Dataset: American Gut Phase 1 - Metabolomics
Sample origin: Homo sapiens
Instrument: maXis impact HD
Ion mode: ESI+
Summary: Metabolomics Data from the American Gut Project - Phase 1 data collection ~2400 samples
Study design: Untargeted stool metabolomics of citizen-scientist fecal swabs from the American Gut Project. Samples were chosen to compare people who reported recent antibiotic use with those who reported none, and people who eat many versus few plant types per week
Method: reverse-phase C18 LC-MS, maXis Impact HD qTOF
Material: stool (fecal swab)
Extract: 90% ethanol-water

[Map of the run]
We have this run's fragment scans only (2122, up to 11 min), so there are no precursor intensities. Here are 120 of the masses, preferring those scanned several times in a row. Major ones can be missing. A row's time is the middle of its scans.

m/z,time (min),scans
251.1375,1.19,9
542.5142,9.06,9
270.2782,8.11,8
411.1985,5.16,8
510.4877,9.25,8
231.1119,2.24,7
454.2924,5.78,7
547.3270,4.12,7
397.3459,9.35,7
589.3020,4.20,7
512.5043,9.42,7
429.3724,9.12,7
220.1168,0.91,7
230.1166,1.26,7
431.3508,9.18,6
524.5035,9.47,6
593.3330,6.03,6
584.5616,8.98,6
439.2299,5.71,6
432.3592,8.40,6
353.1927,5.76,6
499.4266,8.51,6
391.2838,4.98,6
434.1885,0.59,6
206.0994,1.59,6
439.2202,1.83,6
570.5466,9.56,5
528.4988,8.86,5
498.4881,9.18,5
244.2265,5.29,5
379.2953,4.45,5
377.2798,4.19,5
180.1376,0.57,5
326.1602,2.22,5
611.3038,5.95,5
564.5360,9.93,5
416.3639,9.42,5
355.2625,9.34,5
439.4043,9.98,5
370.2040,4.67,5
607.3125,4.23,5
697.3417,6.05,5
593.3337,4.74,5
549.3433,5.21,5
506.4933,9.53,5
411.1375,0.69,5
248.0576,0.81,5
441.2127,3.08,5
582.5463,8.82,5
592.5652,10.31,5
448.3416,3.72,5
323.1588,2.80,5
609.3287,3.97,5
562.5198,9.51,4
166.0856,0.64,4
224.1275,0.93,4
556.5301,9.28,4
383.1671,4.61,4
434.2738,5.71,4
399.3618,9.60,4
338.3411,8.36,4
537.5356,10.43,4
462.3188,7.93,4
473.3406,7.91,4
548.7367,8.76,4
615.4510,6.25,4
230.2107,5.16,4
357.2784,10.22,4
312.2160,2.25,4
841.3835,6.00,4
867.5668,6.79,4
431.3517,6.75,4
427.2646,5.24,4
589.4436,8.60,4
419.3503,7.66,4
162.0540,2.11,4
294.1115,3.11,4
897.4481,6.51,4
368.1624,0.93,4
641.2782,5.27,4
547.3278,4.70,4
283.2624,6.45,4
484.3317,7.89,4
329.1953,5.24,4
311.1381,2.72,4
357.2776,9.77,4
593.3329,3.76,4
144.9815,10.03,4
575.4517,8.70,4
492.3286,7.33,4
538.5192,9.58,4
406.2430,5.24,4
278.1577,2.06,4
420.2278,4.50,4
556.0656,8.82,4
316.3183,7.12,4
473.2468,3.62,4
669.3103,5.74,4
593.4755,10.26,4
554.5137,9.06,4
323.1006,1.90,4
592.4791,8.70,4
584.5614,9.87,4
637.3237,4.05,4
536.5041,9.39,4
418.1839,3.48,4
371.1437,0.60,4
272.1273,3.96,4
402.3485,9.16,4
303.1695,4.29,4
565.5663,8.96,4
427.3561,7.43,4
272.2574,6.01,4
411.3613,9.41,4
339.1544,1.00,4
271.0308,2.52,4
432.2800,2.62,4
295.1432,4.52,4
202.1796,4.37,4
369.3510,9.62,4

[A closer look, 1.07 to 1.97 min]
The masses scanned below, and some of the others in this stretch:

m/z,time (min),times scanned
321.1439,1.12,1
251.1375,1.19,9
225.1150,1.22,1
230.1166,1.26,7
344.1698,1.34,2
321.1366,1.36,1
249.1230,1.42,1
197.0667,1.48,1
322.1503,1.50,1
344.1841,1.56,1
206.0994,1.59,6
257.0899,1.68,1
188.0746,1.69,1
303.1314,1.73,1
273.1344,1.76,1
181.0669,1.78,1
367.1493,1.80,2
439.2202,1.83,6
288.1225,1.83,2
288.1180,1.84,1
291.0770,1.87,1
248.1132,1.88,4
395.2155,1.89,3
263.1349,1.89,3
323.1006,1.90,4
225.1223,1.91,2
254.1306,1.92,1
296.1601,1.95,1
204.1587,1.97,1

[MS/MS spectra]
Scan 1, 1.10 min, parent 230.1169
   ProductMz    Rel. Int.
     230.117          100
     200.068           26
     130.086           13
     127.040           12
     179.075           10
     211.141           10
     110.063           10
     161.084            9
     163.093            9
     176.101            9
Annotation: C14H16NO2+; most likely C14H15NO2 as [M+H]+. No structure assigned.

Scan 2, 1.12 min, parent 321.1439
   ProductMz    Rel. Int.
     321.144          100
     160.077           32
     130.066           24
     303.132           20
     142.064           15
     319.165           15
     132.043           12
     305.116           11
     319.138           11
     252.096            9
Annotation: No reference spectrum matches. No confident formula. Losses from the precursor: H2O to 303.132.

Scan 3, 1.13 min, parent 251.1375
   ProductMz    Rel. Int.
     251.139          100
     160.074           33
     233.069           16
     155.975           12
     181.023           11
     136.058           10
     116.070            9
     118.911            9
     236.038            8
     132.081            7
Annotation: Tentative composition C13H19N2O3+.

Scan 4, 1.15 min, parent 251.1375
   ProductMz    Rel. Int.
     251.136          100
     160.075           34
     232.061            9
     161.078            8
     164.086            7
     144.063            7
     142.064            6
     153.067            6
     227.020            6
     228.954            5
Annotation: Tentative composition C13H19N2O3+. This scan alone may not settle the call.

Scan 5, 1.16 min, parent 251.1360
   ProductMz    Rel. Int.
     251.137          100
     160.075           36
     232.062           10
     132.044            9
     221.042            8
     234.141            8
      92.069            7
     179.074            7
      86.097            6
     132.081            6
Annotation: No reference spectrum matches. No confident formula. Fragments with one fitting formula: 92.069 C3H10NO2+, 86.097 C5H12N+. Possible markers: 86.097 (leucine or isoleucine immonium).

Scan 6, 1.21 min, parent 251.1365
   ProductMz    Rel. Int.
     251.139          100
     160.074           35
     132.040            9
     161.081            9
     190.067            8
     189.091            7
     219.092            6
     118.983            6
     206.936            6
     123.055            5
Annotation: Tentative composition C13H19N2O3+. This scan alone may not settle the call.

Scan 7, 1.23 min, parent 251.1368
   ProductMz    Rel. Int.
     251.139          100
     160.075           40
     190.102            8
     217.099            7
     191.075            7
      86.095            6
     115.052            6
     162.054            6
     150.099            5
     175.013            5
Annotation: Tentative composition C13H19N2O3+. This scan alone may not settle the call.

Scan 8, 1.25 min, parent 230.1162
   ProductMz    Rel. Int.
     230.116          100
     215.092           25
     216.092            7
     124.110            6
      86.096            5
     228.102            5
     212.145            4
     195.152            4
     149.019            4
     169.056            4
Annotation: The ion is C14H16NO2+. This scan alone may not settle the call.

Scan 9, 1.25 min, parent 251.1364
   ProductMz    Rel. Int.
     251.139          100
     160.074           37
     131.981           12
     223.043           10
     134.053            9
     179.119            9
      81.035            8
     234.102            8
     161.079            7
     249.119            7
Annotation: Tentative composition C13H19N2O3+. This scan alone may not settle the call.

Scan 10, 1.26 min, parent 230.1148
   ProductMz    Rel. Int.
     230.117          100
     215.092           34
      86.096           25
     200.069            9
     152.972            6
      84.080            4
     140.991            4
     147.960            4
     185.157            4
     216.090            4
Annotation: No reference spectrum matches. No confident formula. Fragments with one fitting formula: 86.096 C5H12N+, 84.080 C5H10N+. Possible markers: 86.096 (leucine or isoleucine immonium).

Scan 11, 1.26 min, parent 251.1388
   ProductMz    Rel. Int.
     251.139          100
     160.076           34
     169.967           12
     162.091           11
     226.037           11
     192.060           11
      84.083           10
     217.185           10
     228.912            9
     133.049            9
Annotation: C13H19N2O3+; most likely C13H18N2O3 as [M+H]+. No structure assigned.

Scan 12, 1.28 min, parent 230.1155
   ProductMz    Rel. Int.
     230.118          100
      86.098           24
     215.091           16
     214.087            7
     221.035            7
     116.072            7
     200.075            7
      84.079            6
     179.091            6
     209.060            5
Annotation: The ion is C14H16NO2+. This scan alone may not settle the call.

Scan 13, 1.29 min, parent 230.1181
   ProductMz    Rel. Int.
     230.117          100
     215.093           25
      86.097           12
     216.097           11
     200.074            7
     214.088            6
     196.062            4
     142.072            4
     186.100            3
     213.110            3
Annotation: The ion is C14H16NO2+. This scan alone may not settle the call.

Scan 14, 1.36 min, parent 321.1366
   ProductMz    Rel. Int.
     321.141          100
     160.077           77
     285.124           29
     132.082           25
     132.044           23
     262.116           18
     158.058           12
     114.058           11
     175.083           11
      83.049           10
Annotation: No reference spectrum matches. No confident formula.

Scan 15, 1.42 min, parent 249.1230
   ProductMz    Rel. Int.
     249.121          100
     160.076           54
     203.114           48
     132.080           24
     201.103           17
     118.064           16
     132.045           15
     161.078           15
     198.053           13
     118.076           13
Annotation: C13H17N2O3+; most likely C13H16N2O3 as [M+H]+. No structure assigned.

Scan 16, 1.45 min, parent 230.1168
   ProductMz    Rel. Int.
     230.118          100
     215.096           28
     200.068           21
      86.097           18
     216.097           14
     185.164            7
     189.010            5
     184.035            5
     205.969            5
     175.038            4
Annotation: Tentative composition C14H16NO2+.

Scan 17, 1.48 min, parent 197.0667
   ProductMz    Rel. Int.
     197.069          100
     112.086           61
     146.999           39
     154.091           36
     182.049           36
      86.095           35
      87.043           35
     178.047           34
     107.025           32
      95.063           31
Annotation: The ion is C7H9N4O3+. This scan alone may not settle the call.

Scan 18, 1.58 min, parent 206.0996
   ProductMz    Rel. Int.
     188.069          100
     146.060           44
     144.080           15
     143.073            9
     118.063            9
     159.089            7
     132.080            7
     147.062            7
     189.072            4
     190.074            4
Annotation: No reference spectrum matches. No confident formula. Fragments with one fitting formula: 144.080 C10H10N+, 132.080 C9H10N+.

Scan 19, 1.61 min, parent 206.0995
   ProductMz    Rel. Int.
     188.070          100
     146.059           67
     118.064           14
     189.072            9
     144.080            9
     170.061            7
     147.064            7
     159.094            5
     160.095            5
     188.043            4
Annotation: Likely Tryptophan, NC(Cc1c[nH]c2ccccc12)C(=O)O (C11H12N2O2, [M+H]+). Likely class: Indoles and derivatives. What was isolated is the M+1 isotope of that ion.

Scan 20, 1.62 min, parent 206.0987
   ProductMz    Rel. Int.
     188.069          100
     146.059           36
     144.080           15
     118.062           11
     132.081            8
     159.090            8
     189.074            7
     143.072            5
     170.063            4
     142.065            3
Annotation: Tentatively Tryptophan, NC(Cc1c[nH]c2ccccc12)C(=O)O (C11H12N2O2, [M+H]+). What was isolated is the M+1 isotope of that ion.

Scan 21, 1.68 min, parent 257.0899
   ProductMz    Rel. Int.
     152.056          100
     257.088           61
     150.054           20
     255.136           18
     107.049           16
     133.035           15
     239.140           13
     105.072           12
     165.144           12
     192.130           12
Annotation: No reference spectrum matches. No confident formula.

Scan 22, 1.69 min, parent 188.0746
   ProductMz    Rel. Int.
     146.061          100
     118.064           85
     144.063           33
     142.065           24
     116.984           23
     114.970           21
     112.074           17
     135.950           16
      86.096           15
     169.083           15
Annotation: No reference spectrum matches. No confident formula. Fragments with one fitting formula: 86.096 C5H12N+. Possible markers: 86.096 (leucine or isoleucine immonium).

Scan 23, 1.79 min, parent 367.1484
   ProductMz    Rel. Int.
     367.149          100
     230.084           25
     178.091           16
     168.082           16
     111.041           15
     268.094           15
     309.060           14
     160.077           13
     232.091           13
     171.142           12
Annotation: Tentative composition C17H23N2O7+. This scan alone may not settle the call.

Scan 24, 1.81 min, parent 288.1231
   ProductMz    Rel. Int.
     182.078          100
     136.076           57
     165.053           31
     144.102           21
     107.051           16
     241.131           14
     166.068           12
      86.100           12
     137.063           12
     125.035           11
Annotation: C16H18NO4+; most likely C16H17NO4 as [M+H]+. No structure assigned. Some main peaks are unassigned, so the spectrum may be mixed.

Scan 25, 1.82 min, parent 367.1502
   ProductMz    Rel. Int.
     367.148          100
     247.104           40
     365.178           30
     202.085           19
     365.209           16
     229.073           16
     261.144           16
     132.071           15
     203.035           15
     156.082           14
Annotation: The ion is C17H23N2O7+. This scan alone may not settle the call.

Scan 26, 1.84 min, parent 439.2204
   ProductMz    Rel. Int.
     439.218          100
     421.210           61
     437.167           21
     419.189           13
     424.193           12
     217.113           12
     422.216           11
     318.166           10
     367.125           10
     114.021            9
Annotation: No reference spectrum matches. No confident formula. Losses from the precursor: H2O to 421.210.

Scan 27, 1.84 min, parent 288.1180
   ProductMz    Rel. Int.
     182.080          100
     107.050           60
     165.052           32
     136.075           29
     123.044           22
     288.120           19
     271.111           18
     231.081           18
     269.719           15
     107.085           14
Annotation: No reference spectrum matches. Formula candidates: C11H18N3O6+, score 0.16. Fragments with one fitting formula: 107.085 C8H11+, 107.050 C7H7O+.

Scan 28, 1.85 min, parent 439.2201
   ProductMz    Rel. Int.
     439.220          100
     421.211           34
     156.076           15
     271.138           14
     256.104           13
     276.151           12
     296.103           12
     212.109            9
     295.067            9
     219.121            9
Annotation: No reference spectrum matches. No confident formula. Losses from the precursor: H2O to 421.211.

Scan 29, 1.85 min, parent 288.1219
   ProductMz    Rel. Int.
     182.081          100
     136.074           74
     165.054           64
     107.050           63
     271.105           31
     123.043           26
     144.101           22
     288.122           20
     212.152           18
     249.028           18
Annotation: C16H18NO4+; most likely C16H17NO4 as [M+H]+. No structure assigned.

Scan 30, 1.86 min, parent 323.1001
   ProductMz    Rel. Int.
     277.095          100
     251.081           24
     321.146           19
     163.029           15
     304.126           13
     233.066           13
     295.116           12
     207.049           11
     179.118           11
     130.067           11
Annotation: Tentative composition C18H15N2O4+. This scan alone may not settle the call.
Fragment ions:
  m/z 251.081 C15H11N2O2+ (C3H4O2 lost)
  m/z 277.095 C17H13N2O2+ (CH2O2 lost)

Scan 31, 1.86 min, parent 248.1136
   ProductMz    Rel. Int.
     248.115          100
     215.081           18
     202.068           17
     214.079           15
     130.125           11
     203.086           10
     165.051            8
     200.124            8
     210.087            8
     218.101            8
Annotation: Tentative composition C11H14N5O2+. This scan alone may not settle the call.

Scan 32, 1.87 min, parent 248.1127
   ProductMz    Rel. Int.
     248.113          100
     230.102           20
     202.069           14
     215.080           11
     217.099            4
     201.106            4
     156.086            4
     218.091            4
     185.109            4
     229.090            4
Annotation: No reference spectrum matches. No confident formula. Losses from the precursor: H2O to 230.102, C2H6O to 202.069.

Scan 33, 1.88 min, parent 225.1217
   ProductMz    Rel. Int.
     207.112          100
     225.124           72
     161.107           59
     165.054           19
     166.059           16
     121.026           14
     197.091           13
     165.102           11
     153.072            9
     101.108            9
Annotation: C11H17N2O3+; most likely C11H16N2O3 as [M+H]+. No structure assigned. This scan alone may not settle the call.
Fragment ions:
  m/z 101.108 C5H13N2+ (C6H4O3 lost)
  m/z 161.107 C10H13N2+ (CH2O2 + H2O lost)
  m/z 165.054 C9H9O3+ (C2H8N2 lost)
  m/z 165.102 C9H13N2O+ (C2H4O2 lost)
  m/z 197.091 C9H13N2O3+ (C2H4 lost)
  m/z 207.112 C11H15N2O2+ (H2O lost)
  m/z 225.124 precursor

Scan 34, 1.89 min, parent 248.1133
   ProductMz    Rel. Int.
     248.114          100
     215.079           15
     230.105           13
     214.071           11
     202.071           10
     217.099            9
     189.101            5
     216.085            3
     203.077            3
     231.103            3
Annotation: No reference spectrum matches. No confident formula. Losses from the precursor: CH4O to 216.085, C2H6O to 202.071.

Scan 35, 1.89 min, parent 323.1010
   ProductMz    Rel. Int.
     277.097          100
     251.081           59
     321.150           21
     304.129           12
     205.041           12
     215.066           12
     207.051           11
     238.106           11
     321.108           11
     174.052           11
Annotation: Tentative composition C18H15N2O4+. This scan alone may not settle the call.
Fragment ions:
  m/z 251.081 C15H11N2O2+ (C3H4O2 lost)
  m/z 277.097 C17H13N2O2+ (CH2O2 lost)

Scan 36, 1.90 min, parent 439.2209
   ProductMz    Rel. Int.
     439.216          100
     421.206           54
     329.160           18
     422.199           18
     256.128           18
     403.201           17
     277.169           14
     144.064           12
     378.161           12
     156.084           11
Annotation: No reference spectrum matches. No confident formula. Losses from the precursor: 2 H2O to 403.201, C6H10O5 to 277.169.

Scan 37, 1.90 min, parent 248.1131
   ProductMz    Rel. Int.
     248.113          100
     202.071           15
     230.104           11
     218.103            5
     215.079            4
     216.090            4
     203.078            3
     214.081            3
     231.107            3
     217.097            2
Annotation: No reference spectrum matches. No confident formula. Losses from the precursor: H2O to 230.104, CH2O to 218.103, C2H6O to 202.071.

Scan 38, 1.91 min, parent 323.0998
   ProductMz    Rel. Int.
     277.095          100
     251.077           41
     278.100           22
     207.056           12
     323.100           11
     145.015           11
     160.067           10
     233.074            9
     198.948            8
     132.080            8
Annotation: C18H15N2O4+; most likely C18H14N2O4 as [M+H]+. No structure assigned. This scan alone may not settle the call.
Fragment ions:
  m/z 132.080 C9H10N+ (C9H5NO4 lost)
  m/z 207.056 C13H7N2O+ (C5H8O3 lost)
  m/z 277.095 C17H13N2O2+ (CH2O2 lost)
  m/z 323.100 precursor

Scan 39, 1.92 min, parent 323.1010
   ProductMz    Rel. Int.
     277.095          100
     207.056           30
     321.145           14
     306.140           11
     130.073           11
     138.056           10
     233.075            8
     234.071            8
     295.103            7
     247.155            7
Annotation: C18H15N2O4+; most likely C18H14N2O4 as [M+H]+. No structure assigned. This scan alone may not settle the call.
Fragment ions:
  m/z 138.056 C7H8NO2+ (C11H7NO2 lost)
  m/z 207.056 C13H7N2O+ (C5H8O3 lost)
  m/z 277.095 C17H13N2O2+ (CH2O2 lost)

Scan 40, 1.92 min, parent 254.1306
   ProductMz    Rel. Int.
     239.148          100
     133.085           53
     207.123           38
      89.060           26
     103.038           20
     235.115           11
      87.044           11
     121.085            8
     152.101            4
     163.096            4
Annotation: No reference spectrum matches. No confident formula.

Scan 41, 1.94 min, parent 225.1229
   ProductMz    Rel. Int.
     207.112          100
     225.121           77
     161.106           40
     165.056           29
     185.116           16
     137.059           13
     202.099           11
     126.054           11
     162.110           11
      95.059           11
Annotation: C11H17N2O3+; most likely C11H16N2O3 as [M+H]+. No structure assigned.
Fragment ions:
  m/z 126.054 C6H8NO2+ (C5H9NO lost)
  m/z 137.059 C8H9O2+ (C3H8N2O lost)
  m/z 161.106 C10H13N2+ (CH2O2 + H2O lost)
  m/z 185.116 C10H17O3+ (CN2 lost)
  m/z 207.112 C11H15N2O2+ (H2O lost)
  m/z 225.121 precursor

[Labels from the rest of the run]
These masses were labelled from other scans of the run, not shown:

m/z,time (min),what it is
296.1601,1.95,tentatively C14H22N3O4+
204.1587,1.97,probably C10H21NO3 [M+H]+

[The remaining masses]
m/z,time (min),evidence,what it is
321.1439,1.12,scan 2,not assigned
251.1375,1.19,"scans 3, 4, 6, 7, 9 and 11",probably C13H18N2O3 [M+H]+
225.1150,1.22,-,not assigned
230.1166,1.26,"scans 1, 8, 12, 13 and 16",probably C14H15NO2 [M+H]+
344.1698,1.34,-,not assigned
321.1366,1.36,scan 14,not assigned
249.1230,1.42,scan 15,probably C13H16N2O3 [M+H]+
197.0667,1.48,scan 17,probably C7H9N4O3+
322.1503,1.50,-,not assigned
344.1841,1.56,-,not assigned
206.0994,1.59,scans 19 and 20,perhaps an isotope peak of C11H13N2O2+
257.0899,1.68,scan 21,not assigned
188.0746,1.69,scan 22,not assigned
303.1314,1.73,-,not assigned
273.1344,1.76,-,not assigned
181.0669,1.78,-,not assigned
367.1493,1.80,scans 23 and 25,tentatively C17H23N2O7+
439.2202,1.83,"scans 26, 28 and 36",not assigned
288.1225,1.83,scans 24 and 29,probably C16H17NO4 [M+H]+ (the spectrum may be mixed)
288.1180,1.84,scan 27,not assigned
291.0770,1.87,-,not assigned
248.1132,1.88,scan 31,tentatively C11H14N5O2+
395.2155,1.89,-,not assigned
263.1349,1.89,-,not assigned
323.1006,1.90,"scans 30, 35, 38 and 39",probably C18H14N2O4 [M+H]+
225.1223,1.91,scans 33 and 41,probably C11H16N2O3 [M+H]+
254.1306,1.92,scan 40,not assigned